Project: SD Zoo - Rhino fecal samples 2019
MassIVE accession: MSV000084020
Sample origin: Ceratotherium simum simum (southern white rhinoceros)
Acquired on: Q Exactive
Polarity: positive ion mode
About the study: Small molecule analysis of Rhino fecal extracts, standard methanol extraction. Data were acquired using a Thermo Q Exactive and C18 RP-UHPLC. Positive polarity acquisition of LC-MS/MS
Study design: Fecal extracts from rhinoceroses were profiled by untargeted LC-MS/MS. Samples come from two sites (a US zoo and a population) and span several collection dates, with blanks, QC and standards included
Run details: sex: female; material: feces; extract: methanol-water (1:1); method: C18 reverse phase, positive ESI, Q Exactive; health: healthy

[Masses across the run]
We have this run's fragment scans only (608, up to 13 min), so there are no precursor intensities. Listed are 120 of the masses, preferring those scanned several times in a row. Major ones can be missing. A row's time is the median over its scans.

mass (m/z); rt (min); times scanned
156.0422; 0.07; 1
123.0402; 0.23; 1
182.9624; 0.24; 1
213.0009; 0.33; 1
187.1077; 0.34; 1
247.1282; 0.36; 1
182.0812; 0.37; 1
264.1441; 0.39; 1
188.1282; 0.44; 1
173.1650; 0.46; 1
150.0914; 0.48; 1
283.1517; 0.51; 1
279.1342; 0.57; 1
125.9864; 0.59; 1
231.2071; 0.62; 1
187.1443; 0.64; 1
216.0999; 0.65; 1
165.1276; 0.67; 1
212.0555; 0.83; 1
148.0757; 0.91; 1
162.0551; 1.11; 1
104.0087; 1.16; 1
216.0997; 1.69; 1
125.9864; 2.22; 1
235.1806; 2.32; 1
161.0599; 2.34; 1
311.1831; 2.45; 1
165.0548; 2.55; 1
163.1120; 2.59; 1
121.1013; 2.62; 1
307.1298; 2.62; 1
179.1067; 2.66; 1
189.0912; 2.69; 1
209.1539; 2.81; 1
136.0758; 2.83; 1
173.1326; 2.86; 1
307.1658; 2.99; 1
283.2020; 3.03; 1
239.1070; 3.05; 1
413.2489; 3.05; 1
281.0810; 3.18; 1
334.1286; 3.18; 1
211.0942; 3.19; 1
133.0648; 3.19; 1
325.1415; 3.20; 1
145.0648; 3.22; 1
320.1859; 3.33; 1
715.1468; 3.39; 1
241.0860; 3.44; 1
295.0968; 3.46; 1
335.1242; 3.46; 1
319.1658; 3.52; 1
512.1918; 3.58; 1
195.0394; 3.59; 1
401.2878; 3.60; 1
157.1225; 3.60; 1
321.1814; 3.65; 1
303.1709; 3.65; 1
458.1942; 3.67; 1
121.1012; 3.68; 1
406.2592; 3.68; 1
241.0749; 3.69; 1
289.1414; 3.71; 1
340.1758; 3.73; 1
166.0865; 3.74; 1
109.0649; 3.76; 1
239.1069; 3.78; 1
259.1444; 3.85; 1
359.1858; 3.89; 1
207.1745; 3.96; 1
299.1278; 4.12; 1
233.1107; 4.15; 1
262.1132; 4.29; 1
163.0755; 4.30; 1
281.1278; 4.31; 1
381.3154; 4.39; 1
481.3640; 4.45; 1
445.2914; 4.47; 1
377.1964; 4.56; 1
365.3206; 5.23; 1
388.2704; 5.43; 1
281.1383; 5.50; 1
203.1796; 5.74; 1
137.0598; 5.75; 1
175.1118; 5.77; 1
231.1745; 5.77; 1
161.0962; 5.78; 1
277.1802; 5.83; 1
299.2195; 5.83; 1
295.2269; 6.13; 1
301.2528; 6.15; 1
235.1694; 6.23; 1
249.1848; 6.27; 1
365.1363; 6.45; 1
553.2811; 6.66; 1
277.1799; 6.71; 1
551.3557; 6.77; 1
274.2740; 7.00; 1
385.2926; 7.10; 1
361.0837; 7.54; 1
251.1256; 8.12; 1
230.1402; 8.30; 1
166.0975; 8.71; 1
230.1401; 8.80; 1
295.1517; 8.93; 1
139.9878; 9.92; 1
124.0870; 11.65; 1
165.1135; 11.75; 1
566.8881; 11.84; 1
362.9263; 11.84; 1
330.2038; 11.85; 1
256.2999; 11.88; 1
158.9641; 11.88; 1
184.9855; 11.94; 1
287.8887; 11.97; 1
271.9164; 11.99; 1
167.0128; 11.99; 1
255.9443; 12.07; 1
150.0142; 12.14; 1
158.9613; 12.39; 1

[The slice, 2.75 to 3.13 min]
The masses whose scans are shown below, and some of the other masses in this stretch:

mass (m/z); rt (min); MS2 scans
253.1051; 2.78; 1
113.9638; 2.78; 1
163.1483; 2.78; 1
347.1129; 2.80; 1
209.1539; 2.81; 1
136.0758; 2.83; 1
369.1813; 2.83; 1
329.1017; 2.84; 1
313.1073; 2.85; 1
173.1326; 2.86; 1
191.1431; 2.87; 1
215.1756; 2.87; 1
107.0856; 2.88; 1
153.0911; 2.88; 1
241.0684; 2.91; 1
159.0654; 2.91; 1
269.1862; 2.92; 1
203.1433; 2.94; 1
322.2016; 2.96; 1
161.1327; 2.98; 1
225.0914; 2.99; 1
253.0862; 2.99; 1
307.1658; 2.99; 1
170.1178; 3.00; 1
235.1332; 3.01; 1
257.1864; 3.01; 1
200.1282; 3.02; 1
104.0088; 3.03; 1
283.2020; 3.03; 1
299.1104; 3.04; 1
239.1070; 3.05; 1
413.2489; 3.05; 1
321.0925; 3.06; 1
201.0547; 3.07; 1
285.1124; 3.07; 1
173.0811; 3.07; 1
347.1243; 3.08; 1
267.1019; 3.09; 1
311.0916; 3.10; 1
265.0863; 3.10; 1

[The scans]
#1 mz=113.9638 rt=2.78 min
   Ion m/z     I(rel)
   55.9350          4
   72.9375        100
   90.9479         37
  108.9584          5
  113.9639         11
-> Probably not a sample metabolite as such: iron adduct ion, FeC2H4NO+. Confidence 0.97.

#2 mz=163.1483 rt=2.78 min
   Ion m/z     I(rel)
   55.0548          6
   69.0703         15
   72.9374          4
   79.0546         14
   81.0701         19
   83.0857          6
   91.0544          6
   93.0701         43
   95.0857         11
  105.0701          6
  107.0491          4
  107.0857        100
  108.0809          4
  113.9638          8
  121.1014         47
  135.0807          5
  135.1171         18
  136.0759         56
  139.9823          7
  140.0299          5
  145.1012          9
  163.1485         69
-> Composition C12H19+; not identified further. Confidence 1.00.
Peak formulas, by exact mass:
  55.0548: C4H7+
  69.0703: C5H9+
  79.0546: C6H7+
  81.0701: C6H9+
  83.0857: C6H11+
  91.0544: C7H7+
  93.0701: C7H9+
  95.0857: C7H11+
  105.0701: C8H9+
  107.0857: C8H11+
  121.1014: C9H13+
  135.1171: C10H15+
  163.1485: C12H19+ (precursor)

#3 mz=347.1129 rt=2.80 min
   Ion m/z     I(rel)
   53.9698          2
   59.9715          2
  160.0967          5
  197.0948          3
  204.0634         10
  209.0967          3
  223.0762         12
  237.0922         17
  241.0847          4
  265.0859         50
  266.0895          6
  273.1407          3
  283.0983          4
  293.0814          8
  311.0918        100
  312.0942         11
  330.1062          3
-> Likely formula C18H18O7 ([M+H]+, ion C18H19O7+). Confidence 0.91.
Peak formulas, by exact mass:
  223.0762: C15H11O2+
  237.0922: C16H13O2+
  265.0859: C17H13O3+
  293.0814: C18H13O4+
  311.0918: C18H15O5+
Candidates for C18H18O7 [M+H]+, with the chance of each:
  Icacenone, O=C1CC2C(CC3OC(=O)C4C3C23COC4(O)C(O)C3)c2occc21 (10%)
  O=C1OCC(C(O)c2ccc(O)c(O)c2)C1Cc1ccc(O)c(O)c1 (6%)
  O=C(O)CCCC1=C(CCCC(=O)O)C(=O)c2c(O)cccc2C1=O (3%)
  not listed (81%)

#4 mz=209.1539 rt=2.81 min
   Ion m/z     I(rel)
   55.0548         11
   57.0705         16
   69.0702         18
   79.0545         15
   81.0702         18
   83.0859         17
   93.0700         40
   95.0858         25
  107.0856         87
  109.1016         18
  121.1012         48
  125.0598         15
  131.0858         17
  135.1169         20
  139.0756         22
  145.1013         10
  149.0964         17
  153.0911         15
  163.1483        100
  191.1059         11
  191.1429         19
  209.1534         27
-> Composition C13H21O2+; not identified further. Confidence 1.00.
Peak formulas, by exact mass:
  55.0548: C4H7+
  57.0705: C4H9+
  69.0702: C5H9+
  79.0545: C6H7+
  81.0702: C6H9+
  83.0859: C6H11+
  93.0700: C7H9+
  95.0858: C7H11+
  107.0856: C8H11+
  109.1016: C8H13+
  121.1012: C9H13+
  125.0598: C7H9O2+
  131.0858: C10H11+
  135.1169: C10H15+
  139.0756: C8H11O2+
  145.1013: C11H13+
  149.0964: C10H13O+
  153.0911: C9H13O2+
  163.1483: C12H19+
  191.1429: C13H19O+
  209.1534: C13H21O2+ (precursor)

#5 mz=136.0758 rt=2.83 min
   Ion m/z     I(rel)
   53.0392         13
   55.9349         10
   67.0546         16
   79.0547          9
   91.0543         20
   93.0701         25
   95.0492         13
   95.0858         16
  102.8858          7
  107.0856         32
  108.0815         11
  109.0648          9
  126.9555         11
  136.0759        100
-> Composition C8H10NO+; not identified further. Confidence 1.00.
Peak formulas, by exact mass:
  53.0392: C4H5+
  67.0546: C5H7+
  79.0547: C6H7+
  91.0543: C7H7+
  93.0701: C7H9+
  95.0492: C6H7O+
  108.0815: C7H10N+
  109.0648: C7H9O+
  136.0759: C8H10NO+ (precursor)

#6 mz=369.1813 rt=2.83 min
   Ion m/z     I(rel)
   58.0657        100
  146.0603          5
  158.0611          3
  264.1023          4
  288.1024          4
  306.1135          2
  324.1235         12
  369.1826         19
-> Likely formula C21H24N2O4 ([M+H]+, ion C21H25N2O4+). Confidence 0.72.
Peak formulas, by exact mass:
  58.0657: C3H8N+
  146.0603: C9H8NO+
  324.1235: C19H18NO4+
  369.1826: C21H25N2O4+ (precursor)

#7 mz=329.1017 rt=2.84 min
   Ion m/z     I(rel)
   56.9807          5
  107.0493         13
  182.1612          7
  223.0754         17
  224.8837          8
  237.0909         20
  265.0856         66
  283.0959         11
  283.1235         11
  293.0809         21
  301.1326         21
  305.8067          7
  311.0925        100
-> Comes out with scan 3, and together they fit one molecule, C18H18O7, as [M+H]+ there and [M+H-H2O]+ here. So this ion is probably C18H17O6+.
Peak formulas, by exact mass:
  107.0493: C7H7O+
  223.0754: C15H11O2+
  237.0909: C16H13O2+
  265.0856: C17H13O3+
  283.0959: C17H15O4+
  293.0809: C18H13O4+
  311.0925: C18H15O5+

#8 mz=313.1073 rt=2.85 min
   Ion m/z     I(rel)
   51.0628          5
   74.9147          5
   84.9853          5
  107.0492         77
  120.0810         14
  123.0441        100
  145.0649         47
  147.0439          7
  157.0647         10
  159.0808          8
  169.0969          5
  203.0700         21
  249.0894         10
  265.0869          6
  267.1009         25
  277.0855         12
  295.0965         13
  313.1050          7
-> Formula only (level 4): ion C18H17O5+; adduct uncertain.
Peak formulas, by exact mass:
  107.0492: C7H7O+
  123.0441: C7H7O2+
  145.0649: C10H9O+
  147.0439: C9H7O2+
  157.0647: C11H9O+
  159.0808: C11H11O+
  203.0700: C12H11O3+
  265.0869: C17H13O3+
  277.0855: C18H13O3+
  295.0965: C18H15O4+
  313.1050: C18H17O5+ (precursor)

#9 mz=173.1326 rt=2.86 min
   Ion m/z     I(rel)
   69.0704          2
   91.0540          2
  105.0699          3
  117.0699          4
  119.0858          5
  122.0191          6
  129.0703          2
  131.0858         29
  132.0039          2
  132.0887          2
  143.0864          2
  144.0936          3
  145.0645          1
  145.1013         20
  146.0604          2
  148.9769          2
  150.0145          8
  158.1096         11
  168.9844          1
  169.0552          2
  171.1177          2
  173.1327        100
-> Composition C13H17+; not identified further. Confidence 1.00.
Peak formulas, by exact mass:
  69.0704: C5H9+
  91.0540: C7H7+
  105.0699: C8H9+
  117.0699: C9H9+
  119.0858: C9H11+
  129.0703: C10H9+
  131.0858: C10H11+
  143.0864: C11H11+
  145.1013: C11H13+
  158.1096: C12H14+•
  173.1327: C13H17+ (precursor)
Candidates, with the chance of each:
  4,6,7-trimethyl-1,2,3,4-tetrahydronaphthalen-1-ol, Cc1cc2c(cc1C)C(O)CCC2C as [M+H-H2O]+ (10%)
  2,2,4,7-tetramethyl-1,3-dihydroinden-1-ol, Cc1ccc(C)c2c1CC(C)(C)C2O as [M+H-H2O]+ (4%)
  1,1,6-Trimethyl-1,2-dihydronaphthalene, Cc1ccc2c(c1)C=CCC2(C)C as [M+H]+ (3%)
  not listed (83%)

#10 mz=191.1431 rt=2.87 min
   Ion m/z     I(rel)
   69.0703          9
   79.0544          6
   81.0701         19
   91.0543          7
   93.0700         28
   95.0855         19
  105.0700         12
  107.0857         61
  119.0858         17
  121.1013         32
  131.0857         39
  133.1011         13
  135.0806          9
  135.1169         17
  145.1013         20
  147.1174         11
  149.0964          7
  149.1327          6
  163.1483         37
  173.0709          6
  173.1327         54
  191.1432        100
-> Composition C13H19O+; not identified further. Confidence 1.00.
Peak formulas, by exact mass:
  69.0703: C5H9+
  79.0544: C6H7+
  81.0701: C6H9+
  91.0543: C7H7+
  93.0700: C7H9+
  95.0855: C7H11+
  105.0700: C8H9+
  107.0857: C8H11+
  119.0858: C9H11+
  121.1013: C9H13+
  131.0857: C10H11+
  133.1011: C10H13+
  135.0806: C9H11O+
  135.1169: C10H15+
  145.1013: C11H13+
  147.1174: C11H15+
  149.0964: C10H13O+
  149.1327: C11H17+
  163.1483: C12H19+
  173.1327: C13H17+
  191.1432: C13H19O+ (precursor)

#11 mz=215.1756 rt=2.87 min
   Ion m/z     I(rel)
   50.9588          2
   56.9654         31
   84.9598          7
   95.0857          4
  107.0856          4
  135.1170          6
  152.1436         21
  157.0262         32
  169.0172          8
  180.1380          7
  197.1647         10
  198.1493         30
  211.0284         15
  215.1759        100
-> Ion formula probably C11H23N2O2+. This spectrum alone may not be enough to confirm it.

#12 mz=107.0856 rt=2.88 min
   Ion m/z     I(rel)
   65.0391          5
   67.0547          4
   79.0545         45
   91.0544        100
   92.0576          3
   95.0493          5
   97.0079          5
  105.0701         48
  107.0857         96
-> Composition C8H11+; not identified further. Confidence 1.00.
Peak formulas, by exact mass:
  65.0391: C5H5+
  67.0547: C5H7+
  79.0545: C6H7+
  91.0544: C7H7+
  107.0857: C8H11+ (precursor)

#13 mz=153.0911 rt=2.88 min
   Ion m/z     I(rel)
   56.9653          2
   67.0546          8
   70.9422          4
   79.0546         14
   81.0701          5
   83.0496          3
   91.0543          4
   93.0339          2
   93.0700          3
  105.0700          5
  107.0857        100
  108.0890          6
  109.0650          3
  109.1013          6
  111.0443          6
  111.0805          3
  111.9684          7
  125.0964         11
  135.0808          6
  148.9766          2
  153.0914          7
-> Composition C9H13O2+; not identified further. Confidence 1.00.
Peak formulas, by exact mass:
  67.0546: C5H7+
  79.0546: C6H7+
  81.0701: C6H9+
  91.0543: C7H7+
  105.0700: C8H9+
  107.0857: C8H11+
  109.1013: C8H13+
  111.0443: C6H7O2+
  125.0964: C8H13O+
  135.0808: C9H11O+
  153.0914: C9H13O2+ (precursor)

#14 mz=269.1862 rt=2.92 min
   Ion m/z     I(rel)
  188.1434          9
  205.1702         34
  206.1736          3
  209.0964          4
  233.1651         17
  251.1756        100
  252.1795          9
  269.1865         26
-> Composition C14H25N2O3+; not identified further. Confidence 0.96.
Peak formulas, by exact mass:
  188.1434: C13H18N+
  205.1702: C13H21N2+
  233.1651: C14H21N2O+
  251.1756: C14H23N2O2+
  269.1865: C14H25N2O3+ (precursor)

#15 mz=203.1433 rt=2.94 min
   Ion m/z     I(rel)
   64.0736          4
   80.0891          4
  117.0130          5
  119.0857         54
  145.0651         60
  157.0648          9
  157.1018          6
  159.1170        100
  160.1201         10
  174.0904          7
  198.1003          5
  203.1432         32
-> Composition C14H19O+; not identified further. Confidence 0.99.
Peak formulas, by exact mass:
  119.0857: C9H11+
  145.0651: C10H9O+
  157.1018: C12H13+
  159.1170: C12H15+
  203.1432: C14H19O+ (precursor)

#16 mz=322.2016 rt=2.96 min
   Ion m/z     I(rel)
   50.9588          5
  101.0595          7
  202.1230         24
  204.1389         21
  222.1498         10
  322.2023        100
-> Composition C18H28NO4+; not identified further. Confidence 0.99.
Peak formulas, by exact mass:
  101.0595: C5H9O2+
  202.1230: C13H16NO+
  204.1389: C13H18NO+
  222.1498: C13H20NO2+
  322.2023: C18H28NO4+ (precursor)

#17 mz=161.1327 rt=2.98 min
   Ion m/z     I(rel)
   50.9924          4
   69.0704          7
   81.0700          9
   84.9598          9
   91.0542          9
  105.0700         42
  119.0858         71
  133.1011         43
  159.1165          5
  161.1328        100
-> Composition C12H17+; not identified further. Confidence 1.00.
Peak formulas, by exact mass:
  69.0704: C5H9+
  81.0700: C6H9+
  91.0542: C7H7+
  105.0700: C8H9+
  119.0858: C9H11+
  133.1011: C10H13+
  161.1328: C12H17+ (precursor)

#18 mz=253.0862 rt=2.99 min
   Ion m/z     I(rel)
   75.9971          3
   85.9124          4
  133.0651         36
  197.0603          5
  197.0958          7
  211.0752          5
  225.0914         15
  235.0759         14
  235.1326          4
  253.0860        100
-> Composition C16H13O3+; not identified further. Confidence 1.00.
Peak formulas, by exact mass:
  133.0651: C9H9O+
  197.0603: C13H9O2+
  197.0958: C14H13O+
  211.0752: C14H11O2+
  225.0914: C15H13O2+
  235.0759: C16H11O2+
  253.0860: C16H13O3+ (precursor)

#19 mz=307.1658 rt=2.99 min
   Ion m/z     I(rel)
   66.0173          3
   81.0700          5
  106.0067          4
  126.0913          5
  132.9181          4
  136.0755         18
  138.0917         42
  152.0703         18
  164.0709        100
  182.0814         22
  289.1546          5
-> Composition C16H23N2O4+; not identified further. Confidence 0.99.
Peak formulas, by exact mass:
  81.0700: C6H9+
  126.0913: C7H12NO+
  136.0755: C8H10NO+
  138.0917: C8H12NO+
  152.0703: C8H10NO2+
  164.0709: C9H10NO2+
  182.0814: C9H12NO3+
  289.1546: C16H21N2O3+

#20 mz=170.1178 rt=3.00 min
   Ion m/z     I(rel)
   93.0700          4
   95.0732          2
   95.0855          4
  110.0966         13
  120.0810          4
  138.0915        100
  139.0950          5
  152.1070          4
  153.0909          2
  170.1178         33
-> Likely formula C9H15NO2 ([M+H]+, ion C9H16NO2+). Confidence 0.75.
Peak formulas, by exact mass:
  93.0700: C7H9+
  110.0966: C7H12N+
  120.0810: C8H10N+
  138.0915: C8H12NO+
  170.1178: C9H16NO2+ (precursor)

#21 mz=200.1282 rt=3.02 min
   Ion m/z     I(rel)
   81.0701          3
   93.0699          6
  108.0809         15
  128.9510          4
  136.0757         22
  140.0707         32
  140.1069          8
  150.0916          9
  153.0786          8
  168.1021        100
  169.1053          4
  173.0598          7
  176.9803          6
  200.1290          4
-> Composition C10H18NO3+; not identified further. Confidence 1.00.
Peak formulas, by exact mass:
  93.0699: C7H9+
  108.0809: C7H10N+
  136.0757: C8H10NO+
  140.0707: C7H10NO2+
  140.1069: C8H14NO+
  150.0916: C9H12NO+
  168.1021: C9H14NO2+
  200.1290: C10H18NO3+ (precursor)

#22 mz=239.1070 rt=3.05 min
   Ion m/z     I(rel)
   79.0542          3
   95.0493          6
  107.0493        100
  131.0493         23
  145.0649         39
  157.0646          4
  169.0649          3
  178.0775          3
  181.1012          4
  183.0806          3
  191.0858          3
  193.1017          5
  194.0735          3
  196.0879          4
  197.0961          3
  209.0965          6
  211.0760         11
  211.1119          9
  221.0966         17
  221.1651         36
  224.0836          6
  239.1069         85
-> Composition C16H15O2+; not identified further. Confidence 1.00.
Peak formulas, by exact mass:
  95.0493: C6H7O+
  107.0493: C7H7O+
  131.0493: C9H7O+
  145.0649: C10H9O+
  193.1017: C15H13+
  209.0965: C15H13O+
  211.0760: C14H11O2+
  211.1119: C15H15O+
  221.0966: C16H13O+
  239.1069: C16H15O2+ (precursor)

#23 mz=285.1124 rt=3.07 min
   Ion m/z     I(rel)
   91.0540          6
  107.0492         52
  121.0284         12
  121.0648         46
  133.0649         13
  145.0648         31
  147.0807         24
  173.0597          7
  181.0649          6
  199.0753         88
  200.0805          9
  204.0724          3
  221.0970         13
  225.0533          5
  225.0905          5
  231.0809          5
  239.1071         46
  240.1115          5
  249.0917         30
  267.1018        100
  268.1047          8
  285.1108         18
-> Likely formula C17H16O4 ([M+H]+, ion C17H17O4+). Confidence 0.96.
Peak formulas, by exact mass:
  91.0540: C7H7+
  107.0492: C7H7O+
  121.0284: C7H5O2+
  121.0648: C8H9O+
  133.0649: C9H9O+
  145.0648: C10H9O+
  147.0807: C10H11O+
  173.0597: C11H9O2+
  181.0649: C13H9O+
  199.0753: C13H11O2+
  221.0970: C16H13O+
  225.0905: C15H13O2+
  231.0809: C17H11O+
  239.1071: C16H15O2+
  249.0917: C17H13O2+
  267.1018: C17H15O3+
  285.1108: C17H17O4+ (precursor)

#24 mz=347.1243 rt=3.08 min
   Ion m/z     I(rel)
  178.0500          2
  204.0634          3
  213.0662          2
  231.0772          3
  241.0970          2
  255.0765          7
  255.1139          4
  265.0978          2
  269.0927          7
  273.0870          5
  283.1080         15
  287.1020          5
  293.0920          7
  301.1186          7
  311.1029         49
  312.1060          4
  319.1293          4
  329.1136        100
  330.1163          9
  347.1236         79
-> Likely formula C17H18N2O6 ([M+H]+, ion C17H19N2O6+). Confidence 0.90.
Peak formulas, by exact mass:
  255.0765: C14H11N2O3+
  269.0927: C15H13N2O3+
  273.0870: C14H13N2O4+
  283.1080: C16H15N2O3+
  293.0920: C17H13N2O3+
  301.1186: C16H17N2O4+
  311.1029: C17H15N2O4+
  329.1136: C17H17N2O5+
  347.1236: C17H19N2O6+ (precursor)
Candidates for C17H18N2O6 [M+H]+, with the chance of each:
  O=Cc1cc(CCC(=O)O)c(Cc2[nH]c(C=O)cc2CCC(=O)O)[nH]1 (21%)
  not listed (79%)

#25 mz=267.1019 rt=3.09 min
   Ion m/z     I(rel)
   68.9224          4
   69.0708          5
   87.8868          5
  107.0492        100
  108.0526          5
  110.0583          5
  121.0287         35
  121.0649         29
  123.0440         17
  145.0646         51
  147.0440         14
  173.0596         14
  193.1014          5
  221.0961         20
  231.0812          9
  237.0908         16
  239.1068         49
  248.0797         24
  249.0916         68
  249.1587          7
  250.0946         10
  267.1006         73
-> Elutes with scan 23, and the two masses fit one molecule, C17H16O4, as [M+H]+ there and [M+H-H2O]+ here. That would make the ion C17H15O3+.
Peak formulas, by exact mass:
  69.0708: C5H9+
  107.0492: C7H7O+
  121.0287: C7H5O2+
  121.0649: C8H9O+
  123.0440: C7H7O2+
  145.0646: C10H9O+
  147.0440: C9H7O2+
  173.0596: C11H9O2+
  193.1014: C15H13+
  221.0961: C16H13O+
  231.0812: C17H11O+
  237.0908: C16H13O2+
  239.1068: C16H15O2+
  249.0916: C17H13O2+
  267.1006: C17H15O3+ (precursor)

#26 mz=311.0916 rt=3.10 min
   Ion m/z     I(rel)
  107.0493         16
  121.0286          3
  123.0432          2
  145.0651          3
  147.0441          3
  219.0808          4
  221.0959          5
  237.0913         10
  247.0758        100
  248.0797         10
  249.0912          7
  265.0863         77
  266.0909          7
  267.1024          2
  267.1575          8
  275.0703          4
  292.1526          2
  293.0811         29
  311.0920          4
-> Composition C18H15O5+; not identified further. Confidence 1.00.
Peak formulas, by exact mass:
  107.0493: C7H7O+
  219.0808: C16H11O+
  221.0959: C16H13O+
  237.0913: C16H13O2+
  247.0758: C17H11O2+
  249.0912: C17H13O2+
  265.0863: C17H13O3+
  293.0811: C18H13O4+
  311.0920: C18H15O5+ (precursor)

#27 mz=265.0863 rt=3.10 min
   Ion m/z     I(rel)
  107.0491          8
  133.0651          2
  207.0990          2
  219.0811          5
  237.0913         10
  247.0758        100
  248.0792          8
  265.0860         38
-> Composition C17H13O3+; not identified further. Confidence 1.00.
Peak formulas, by exact mass:
  107.0491: C7H7O+
  219.0811: C16H11O+
  237.0913: C16H13O2+
  247.0758: C17H11O2+
  265.0860: C17H13O3+ (precursor)

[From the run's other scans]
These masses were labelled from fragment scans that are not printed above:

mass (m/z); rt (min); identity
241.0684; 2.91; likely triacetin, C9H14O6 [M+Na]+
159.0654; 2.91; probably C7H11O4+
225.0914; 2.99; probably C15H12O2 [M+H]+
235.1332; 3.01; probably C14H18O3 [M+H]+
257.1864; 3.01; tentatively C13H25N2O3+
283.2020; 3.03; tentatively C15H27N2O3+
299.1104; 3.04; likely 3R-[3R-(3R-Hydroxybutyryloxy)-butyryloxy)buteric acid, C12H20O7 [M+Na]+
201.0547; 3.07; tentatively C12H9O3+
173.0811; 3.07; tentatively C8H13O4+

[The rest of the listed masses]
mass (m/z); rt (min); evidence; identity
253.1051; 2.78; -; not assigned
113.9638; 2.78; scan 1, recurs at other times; probably an iron adduct ion (perhaps background, or a peak's tail)
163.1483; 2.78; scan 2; C12H19+
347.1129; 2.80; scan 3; probably C18H18O7 [M+H]+
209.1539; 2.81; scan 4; C13H21O2+
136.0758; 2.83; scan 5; C8H10NO+
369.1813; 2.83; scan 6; probably C21H24N2O4 [M+H]+
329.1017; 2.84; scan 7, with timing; probably [M+H-H2O]+ of the molecule that gives 347.1129 (C18H18O7)
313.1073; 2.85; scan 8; C18H17O5+
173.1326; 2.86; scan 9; C13H17+
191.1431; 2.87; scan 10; C13H19O+
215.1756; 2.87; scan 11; tentatively C11H23N2O2+
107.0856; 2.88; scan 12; C8H11+
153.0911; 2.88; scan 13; C9H13O2+
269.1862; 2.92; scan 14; C14H25N2O3+
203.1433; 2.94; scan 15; C14H19O+
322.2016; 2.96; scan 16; C18H28NO4+
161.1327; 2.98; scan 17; C12H17+
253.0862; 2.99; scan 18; C16H13O3+
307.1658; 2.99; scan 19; C16H23N2O4+
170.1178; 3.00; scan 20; probably C9H15NO2 [M+H]+
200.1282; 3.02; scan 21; C10H18NO3+
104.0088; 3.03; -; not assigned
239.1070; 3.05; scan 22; C16H15O2+
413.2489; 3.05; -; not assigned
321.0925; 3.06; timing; probably [M+2Na-H]+ of the molecule that gives 299.1104 (C12H20O7)
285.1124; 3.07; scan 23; probably C17H16O4 [M+H]+
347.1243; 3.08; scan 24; probably C17H18N2O6 [M+H]+
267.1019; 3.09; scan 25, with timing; probably [M+H-H2O]+ of the molecule that gives 285.1124 (C17H16O4)
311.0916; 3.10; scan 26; C18H15O5+
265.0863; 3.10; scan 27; C17H13O3+

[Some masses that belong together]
- At 2.80 min, 2 masses probably come from one molecule, C18H18O7: 347.1129 [M+H]+ and 329.1017 [M+H-H2O]+.
- At 3.04 min, 2 masses probably come from one molecule, likely 3R-[3R-(3R-Hydroxybutyryloxy)-butyryloxy)buteric acid (C12H20O7): 299.1104 [M+Na]+ and 321.0925 [M+2Na-H]+.
- At 3.07 min, 2 masses probably come from one molecule, C17H16O4: 285.1124 [M+H]+ and 267.1019 [M+H-H2O]+.